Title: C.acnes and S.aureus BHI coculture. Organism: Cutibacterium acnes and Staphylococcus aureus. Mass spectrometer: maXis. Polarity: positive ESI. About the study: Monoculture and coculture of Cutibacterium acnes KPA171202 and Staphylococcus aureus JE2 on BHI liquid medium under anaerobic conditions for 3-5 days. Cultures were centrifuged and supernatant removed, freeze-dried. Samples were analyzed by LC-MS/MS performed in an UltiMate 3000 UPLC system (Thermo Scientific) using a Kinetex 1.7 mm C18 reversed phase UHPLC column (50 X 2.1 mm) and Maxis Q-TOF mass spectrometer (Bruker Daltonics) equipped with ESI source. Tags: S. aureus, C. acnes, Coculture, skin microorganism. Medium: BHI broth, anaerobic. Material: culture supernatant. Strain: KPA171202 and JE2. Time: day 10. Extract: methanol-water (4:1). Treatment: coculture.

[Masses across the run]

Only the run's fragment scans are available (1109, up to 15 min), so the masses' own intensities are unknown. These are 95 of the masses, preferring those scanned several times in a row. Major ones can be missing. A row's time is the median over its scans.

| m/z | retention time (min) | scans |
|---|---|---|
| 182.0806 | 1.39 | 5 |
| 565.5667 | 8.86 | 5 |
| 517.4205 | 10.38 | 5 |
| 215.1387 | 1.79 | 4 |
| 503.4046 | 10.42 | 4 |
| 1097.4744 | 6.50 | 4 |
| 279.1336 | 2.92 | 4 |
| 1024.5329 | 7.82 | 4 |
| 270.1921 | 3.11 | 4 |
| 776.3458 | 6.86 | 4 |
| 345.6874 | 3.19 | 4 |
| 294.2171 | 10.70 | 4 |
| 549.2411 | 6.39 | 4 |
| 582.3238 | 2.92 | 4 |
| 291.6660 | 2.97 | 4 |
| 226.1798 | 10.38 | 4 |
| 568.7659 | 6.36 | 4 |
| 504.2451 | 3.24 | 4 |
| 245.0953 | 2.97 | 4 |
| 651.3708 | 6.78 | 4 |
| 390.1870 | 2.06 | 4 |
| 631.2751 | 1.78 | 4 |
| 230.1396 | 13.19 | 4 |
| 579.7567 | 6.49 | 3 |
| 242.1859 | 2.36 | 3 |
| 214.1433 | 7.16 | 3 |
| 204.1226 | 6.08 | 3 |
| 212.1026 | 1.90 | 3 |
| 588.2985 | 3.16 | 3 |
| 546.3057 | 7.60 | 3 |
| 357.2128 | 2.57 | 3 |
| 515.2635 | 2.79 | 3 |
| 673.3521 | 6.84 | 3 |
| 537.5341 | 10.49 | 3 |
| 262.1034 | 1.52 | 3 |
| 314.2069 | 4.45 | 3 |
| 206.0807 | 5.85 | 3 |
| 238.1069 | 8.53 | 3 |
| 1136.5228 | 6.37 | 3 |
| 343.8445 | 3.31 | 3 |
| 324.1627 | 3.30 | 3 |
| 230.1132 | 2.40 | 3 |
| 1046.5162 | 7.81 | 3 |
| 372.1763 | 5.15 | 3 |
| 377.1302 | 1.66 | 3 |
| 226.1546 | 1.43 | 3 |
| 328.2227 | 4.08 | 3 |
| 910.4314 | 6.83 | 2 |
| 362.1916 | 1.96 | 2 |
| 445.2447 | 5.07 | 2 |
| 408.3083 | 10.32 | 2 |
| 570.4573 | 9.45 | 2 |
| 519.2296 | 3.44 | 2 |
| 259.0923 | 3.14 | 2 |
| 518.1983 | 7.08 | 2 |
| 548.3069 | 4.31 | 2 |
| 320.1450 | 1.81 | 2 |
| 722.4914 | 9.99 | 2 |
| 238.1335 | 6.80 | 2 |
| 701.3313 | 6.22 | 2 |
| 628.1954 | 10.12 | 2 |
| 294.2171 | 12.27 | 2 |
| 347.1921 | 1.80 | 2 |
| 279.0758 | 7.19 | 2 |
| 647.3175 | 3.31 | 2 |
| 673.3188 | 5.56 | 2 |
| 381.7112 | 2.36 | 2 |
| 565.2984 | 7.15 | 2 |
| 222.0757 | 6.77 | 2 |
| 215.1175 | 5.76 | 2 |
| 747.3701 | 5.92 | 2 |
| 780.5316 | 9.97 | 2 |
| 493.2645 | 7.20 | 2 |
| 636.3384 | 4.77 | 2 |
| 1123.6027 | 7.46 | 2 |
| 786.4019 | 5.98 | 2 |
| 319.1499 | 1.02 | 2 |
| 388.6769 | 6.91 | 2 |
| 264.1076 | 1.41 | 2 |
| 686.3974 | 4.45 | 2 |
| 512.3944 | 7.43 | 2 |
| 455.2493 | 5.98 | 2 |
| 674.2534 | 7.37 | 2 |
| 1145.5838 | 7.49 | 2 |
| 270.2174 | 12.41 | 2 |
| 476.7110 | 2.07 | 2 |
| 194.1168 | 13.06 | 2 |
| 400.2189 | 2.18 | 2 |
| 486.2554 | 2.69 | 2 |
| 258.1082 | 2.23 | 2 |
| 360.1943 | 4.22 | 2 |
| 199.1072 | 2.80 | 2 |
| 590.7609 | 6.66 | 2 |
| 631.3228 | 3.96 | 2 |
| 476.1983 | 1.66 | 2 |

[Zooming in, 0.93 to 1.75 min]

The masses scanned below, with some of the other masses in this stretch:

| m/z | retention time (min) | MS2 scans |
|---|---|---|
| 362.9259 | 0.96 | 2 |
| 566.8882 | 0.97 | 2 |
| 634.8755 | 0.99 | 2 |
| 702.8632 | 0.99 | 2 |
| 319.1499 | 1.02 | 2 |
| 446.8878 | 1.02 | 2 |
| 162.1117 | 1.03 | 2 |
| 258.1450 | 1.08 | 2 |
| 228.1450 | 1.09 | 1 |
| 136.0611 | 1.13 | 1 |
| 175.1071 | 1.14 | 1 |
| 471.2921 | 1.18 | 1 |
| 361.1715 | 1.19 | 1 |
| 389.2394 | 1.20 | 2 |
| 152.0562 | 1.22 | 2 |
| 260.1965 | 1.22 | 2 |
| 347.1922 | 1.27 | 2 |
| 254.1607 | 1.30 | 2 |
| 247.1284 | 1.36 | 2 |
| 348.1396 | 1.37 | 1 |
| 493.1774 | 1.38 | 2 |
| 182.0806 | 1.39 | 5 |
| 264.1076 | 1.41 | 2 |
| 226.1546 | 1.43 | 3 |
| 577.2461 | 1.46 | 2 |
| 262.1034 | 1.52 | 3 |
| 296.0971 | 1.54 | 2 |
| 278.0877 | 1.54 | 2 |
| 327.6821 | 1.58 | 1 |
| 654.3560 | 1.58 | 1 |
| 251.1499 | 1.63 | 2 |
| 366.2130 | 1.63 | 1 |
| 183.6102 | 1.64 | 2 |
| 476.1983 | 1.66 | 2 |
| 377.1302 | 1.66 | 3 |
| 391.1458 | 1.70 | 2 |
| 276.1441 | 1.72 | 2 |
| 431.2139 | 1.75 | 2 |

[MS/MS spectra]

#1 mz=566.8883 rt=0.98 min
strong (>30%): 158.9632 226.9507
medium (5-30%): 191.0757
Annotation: Reads as salt cluster ion.

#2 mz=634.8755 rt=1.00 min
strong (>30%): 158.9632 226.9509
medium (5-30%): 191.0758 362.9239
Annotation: Reads as salt cluster ion.

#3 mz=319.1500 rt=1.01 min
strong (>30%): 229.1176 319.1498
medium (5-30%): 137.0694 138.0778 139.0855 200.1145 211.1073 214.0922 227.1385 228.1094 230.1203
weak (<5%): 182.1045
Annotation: Losses from the precursor: C6H12O6 to 139.0855. Ranked ion formulas (unconfirmed): C13H23N2O7+, score 0.73. If right, neutral C13H22N2O7, [M+H]+. Assuming C13H23N2O7+: peaks explained: 229.1176 C10H17N2O4+, 227.1385 C11H19N2O3+, 211.1073 C10H15N2O3+, 139.0855 C7H11N2O+, 137.0694 C7H9N2O+. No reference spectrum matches.

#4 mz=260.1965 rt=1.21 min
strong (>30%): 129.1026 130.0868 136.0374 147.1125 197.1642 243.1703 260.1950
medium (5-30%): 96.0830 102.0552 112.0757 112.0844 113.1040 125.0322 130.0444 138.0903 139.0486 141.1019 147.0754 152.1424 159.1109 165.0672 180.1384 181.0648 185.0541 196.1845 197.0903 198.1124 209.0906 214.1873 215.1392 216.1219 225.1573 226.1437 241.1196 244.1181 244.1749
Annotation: Ion formula probably C12H26N3O3+.

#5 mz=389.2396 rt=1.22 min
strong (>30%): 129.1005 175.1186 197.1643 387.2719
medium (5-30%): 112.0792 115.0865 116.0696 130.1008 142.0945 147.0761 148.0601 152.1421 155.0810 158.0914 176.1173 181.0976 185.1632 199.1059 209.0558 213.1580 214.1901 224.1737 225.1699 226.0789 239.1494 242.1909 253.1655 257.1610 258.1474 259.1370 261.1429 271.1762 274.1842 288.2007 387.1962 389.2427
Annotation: Fragments with one fitting formula: 158.0914 C6H12N3O2+, 155.0810 C7H11N2O2+, 152.1421 C10H18N+, 147.0761 C5H11N2O3+, 116.0696 C5H10NO2+, 115.0865 C5H11N2O+. No formula scored well. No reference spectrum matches.

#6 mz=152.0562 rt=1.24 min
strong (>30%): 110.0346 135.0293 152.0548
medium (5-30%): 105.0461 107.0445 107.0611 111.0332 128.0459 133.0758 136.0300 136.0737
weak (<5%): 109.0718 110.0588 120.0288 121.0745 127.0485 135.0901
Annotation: Ion formula C5H6N5O+; adduct and structure open. This scan alone may not settle the call.
Assigned peaks:
110.0346: C4H4N3O+
135.0293: C5H3N4O+
152.0548: C5H6N5O+ precursor

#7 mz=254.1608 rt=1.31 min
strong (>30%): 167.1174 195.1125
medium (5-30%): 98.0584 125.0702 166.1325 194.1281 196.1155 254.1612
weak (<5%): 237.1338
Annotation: [M+H]+ of C11H19N5O2; a weak lead is Verpacamide A, NC(N)=NCCCC1NC(=O)C2CCCN2C1=O or something close to it. Likely class: Carboxylic acids and derivatives.
Assigned peaks:
125.0702: C6H9N2O+
166.1325: C9H16N3+
167.1174: C9H15N2O+
194.1281: C10H16N3O+
195.1125: C10H15N2O2+
237.1338: C11H17N4O2+
254.1612: C11H20N5O2+ precursor

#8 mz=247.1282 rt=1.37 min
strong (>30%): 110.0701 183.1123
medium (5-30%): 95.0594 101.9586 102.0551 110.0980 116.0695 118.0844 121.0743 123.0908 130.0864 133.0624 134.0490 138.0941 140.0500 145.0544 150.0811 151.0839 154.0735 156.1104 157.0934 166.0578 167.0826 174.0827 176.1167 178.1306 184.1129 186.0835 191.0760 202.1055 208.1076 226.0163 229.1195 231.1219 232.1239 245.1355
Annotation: Ion formula probably C10H19N2O5+.

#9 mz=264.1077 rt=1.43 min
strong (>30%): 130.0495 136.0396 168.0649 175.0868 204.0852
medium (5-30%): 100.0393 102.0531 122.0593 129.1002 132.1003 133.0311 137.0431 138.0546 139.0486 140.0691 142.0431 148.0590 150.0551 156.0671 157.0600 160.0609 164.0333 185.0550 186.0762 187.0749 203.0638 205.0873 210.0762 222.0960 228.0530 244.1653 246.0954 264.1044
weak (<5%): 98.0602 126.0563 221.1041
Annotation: C10H18NO7+; most likely C10H17NO7 as [M+H]+. No structure assigned. This scan alone may not settle the call.
Assigned peaks:
98.0602: C5H8NO+
100.0393: C4H6NO2+
122.0593: C7H8NO+
130.0495: C5H8NO3+
132.1003: C6H14NO2+
136.0396: C7H6NO2+
138.0546: C7H8NO2+
140.0691: C7H10NO2+
148.0590: C5H10NO4+
150.0551: C8H8NO2+
164.0333: C8H6NO3+
168.0649: C8H10NO3+
204.0852: C8H14NO5+
222.0960: C8H16NO6+
246.0954: C10H16NO6+
264.1044: C10H18NO7+ precursor

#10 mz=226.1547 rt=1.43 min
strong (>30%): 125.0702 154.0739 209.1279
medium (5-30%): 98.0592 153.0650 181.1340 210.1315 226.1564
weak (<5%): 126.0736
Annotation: C11H20N3O2+; most likely C11H19N3O2 as [M+H]+. No structure assigned. Likely class: Carboxylic acids and derivatives.
Assigned peaks:
98.0592: C5H8NO+
125.0702: C6H9N2O+
153.0650: C7H9N2O2+
154.0739: C7H10N2O2+•
209.1279: C11H17N2O2+
226.1564: C11H20N3O2+ precursor
Possible structures for C11H19N3O2 [M+H]+ (probability):
NCCCCC1NC(=O)C2CCCN2C1=O: 0.39
something else: 0.61

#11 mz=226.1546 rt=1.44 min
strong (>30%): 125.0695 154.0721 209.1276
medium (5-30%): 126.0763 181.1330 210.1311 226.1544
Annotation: Ion formula probably C11H20N3O2+. This scan alone may not settle the call.
Assigned peaks:
125.0695: C6H9N2O+
154.0721: C7H10N2O2+•
181.1330: C10H17N2O+
209.1276: C11H17N2O2+
226.1544: C11H20N3O2+ precursor

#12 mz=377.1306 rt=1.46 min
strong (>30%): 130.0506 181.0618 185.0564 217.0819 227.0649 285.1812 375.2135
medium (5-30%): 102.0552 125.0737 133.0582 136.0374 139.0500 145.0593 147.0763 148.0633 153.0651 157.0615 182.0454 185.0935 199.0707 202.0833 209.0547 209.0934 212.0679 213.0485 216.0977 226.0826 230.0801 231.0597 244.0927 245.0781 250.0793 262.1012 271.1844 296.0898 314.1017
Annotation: Fragments with one fitting formula: 153.0651 C7H9N2O2+, 139.0500 C6H7N2O2+, 102.0552 C4H8NO2+. No formula scored well. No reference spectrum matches.

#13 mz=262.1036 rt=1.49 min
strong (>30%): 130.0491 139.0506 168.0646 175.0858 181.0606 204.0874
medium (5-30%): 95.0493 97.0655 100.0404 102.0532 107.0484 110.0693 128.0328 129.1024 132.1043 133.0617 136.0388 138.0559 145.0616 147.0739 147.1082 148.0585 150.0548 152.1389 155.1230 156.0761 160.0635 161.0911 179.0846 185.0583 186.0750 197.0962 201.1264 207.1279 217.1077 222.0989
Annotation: Ion formula probably C9H16N3O6+. This scan alone may not settle the call.

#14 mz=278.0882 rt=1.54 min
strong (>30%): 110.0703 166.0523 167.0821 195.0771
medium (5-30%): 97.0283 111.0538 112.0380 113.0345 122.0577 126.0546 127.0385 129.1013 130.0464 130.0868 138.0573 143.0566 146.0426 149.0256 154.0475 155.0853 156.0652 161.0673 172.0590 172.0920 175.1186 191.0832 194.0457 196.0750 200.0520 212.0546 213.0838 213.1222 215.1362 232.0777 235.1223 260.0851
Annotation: Fragments with one fitting formula: 156.0652 C7H10NO3+, 155.0853 C12H11+, 127.0385 C6H7O3+, 126.0546 C6H8NO2+, 113.0345 C4H5N2O2+, 110.0703 C5H8N3+, 97.0283 C5H5O2+. Commonly read as 110.0703 (histidine immonium), though other structures fit. No formula scored well. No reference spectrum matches.

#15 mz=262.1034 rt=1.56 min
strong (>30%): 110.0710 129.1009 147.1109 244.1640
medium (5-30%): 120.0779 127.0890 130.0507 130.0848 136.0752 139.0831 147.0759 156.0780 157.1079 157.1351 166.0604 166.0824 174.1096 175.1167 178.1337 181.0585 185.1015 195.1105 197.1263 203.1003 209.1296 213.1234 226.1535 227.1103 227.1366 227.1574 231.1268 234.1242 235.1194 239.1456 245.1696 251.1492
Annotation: Ion formula probably C9H16N3O6+. This scan alone may not settle the call. Some main peaks are unassigned, so the spectrum may be mixed.

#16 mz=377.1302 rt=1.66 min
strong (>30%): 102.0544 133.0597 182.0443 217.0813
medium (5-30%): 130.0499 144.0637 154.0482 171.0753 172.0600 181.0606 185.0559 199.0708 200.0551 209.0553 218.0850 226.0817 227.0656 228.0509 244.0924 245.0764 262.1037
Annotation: [M+H]+ of C13H20N4O9; a weak lead is Asp-Glu-Asn, NC(=O)CC(NC(=O)C(CCC(=O)O)NC(=O)C(N)CC(=O)O)C(=O)O or something close to it.
Assigned peaks:
102.0544: C4H8NO2+
130.0499: C5H8NO3+
133.0597: C4H9N2O3+
171.0753: C7H11N2O3+
172.0600: C7H10NO4+
181.0606: C8H9N2O3+
182.0443: C8H8NO4+
199.0708: C8H11N2O4+
200.0551: C8H10NO5+
209.0553: C9H9N2O4+
217.0813: C8H13N2O5+
226.0817: C9H12N3O4+
227.0656: C9H11N2O5+
244.0924: C9H14N3O5+
245.0764: C9H13N2O6+

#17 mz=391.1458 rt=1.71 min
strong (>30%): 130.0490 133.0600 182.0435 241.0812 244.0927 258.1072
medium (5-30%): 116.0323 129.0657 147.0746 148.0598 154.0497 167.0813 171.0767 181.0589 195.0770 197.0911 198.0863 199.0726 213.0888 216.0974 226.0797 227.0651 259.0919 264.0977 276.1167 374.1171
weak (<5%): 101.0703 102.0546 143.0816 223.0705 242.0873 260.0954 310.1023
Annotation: [M+H]+ of C14H22N4O9; a weak lead is Glu-Glu-Asn, NC(=O)CC(NC(=O)C(CCC(=O)O)NC(=O)C(N)CCC(=O)O)C(=O)O or something close to it.
Assigned peaks:
101.0703: C4H9N2O+
102.0546: C4H8NO2+
129.0657: C5H9N2O2+
130.0490: C5H8NO3+
133.0600: C4H9N2O3+
143.0816: C6H11N2O2+
148.0598: C5H10NO4+
154.0497: C7H8NO3+
167.0813: C8H11N2O2+
182.0435: C8H8NO4+
197.0911: C9H13N2O3+
198.0863: C8H12N3O3+
199.0726: C11H9N3O+•
213.0888: C12H11N3O+•
216.0974: C8H14N3O4+
223.0705: C10H11N2O4+
227.0651: C9H11N2O5+
241.0812: C10H13N2O5+
258.1072: C10H16N3O5+
259.0919: C10H15N2O6+
264.0977: C12H14N3O4+
276.1167: C10H18N3O6+
310.1023: C13H16N3O6+
374.1171: C14H20N3O9+

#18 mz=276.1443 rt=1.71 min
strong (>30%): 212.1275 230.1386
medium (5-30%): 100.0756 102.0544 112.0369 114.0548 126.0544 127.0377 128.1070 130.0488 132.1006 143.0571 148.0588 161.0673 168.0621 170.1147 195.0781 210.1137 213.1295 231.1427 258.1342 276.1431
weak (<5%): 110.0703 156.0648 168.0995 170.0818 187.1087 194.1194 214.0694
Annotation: Ion formula probably C12H22NO6+. This scan alone may not settle the call.
Assigned peaks:
100.0756: C5H10NO+
102.0544: C4H8NO2+
114.0548: C5H8NO2+
126.0544: C6H8NO2+
127.0377: C6H7O3+
128.1070: C7H14NO+
130.0488: C5H8NO3+
132.1006: C6H14NO2+
148.0588: C5H10NO4+
156.0648: C7H10NO3+
212.1275: C11H18NO3+
214.0694: C9H12NO5+
230.1386: C11H20NO4+
276.1431: C12H22NO6+ precursor

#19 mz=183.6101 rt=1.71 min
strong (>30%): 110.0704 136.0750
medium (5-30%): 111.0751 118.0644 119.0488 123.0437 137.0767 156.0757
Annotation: No formula scored well. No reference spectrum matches.

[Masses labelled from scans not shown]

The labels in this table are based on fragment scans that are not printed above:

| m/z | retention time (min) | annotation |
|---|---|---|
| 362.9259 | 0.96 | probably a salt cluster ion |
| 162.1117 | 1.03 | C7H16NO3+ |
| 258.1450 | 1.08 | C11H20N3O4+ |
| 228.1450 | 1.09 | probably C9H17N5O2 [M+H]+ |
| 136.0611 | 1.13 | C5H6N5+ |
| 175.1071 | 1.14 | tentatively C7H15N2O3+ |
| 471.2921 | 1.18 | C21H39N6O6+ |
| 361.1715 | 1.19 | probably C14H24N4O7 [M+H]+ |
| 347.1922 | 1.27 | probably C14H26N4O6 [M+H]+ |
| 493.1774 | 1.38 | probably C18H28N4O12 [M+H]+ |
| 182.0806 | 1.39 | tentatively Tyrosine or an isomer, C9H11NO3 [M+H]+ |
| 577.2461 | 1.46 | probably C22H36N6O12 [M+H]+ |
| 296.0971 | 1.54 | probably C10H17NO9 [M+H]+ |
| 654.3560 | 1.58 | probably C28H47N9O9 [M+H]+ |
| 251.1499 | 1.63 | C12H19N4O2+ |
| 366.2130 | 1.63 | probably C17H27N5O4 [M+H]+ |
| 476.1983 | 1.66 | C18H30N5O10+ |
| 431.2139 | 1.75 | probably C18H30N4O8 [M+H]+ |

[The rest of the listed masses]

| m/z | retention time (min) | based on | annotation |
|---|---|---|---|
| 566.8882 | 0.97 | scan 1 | probably a salt cluster ion |
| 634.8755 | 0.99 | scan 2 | probably a salt cluster ion |
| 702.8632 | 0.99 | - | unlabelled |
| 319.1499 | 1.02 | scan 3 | unlabelled |
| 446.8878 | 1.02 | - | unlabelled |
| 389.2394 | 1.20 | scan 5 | unlabelled |
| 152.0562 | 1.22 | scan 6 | probably C5H6N5O+ |
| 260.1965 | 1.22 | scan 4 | tentatively C12H26N3O3+ |
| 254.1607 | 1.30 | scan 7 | tentatively Verpacamide A or an isomer, C11H19N5O2 [M+H]+ |
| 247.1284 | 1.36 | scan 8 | tentatively C10H19N2O5+ |
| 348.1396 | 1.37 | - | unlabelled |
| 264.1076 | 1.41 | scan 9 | probably C10H17NO7 [M+H]+ |
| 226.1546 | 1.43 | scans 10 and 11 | probably C11H19N3O2 [M+H]+ |
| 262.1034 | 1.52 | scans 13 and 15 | tentatively C9H16N3O6+ |
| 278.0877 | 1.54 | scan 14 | unlabelled |
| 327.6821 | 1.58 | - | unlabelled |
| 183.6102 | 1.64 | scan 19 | unlabelled |
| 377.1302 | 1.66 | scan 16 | tentatively Asp-Glu-Asn or an isomer, C13H20N4O9 [M+H]+ |
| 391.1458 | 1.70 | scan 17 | tentatively Glu-Glu-Asn or an isomer, C14H22N4O9 [M+H]+ |
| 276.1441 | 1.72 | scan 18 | tentatively C12H22NO6+ |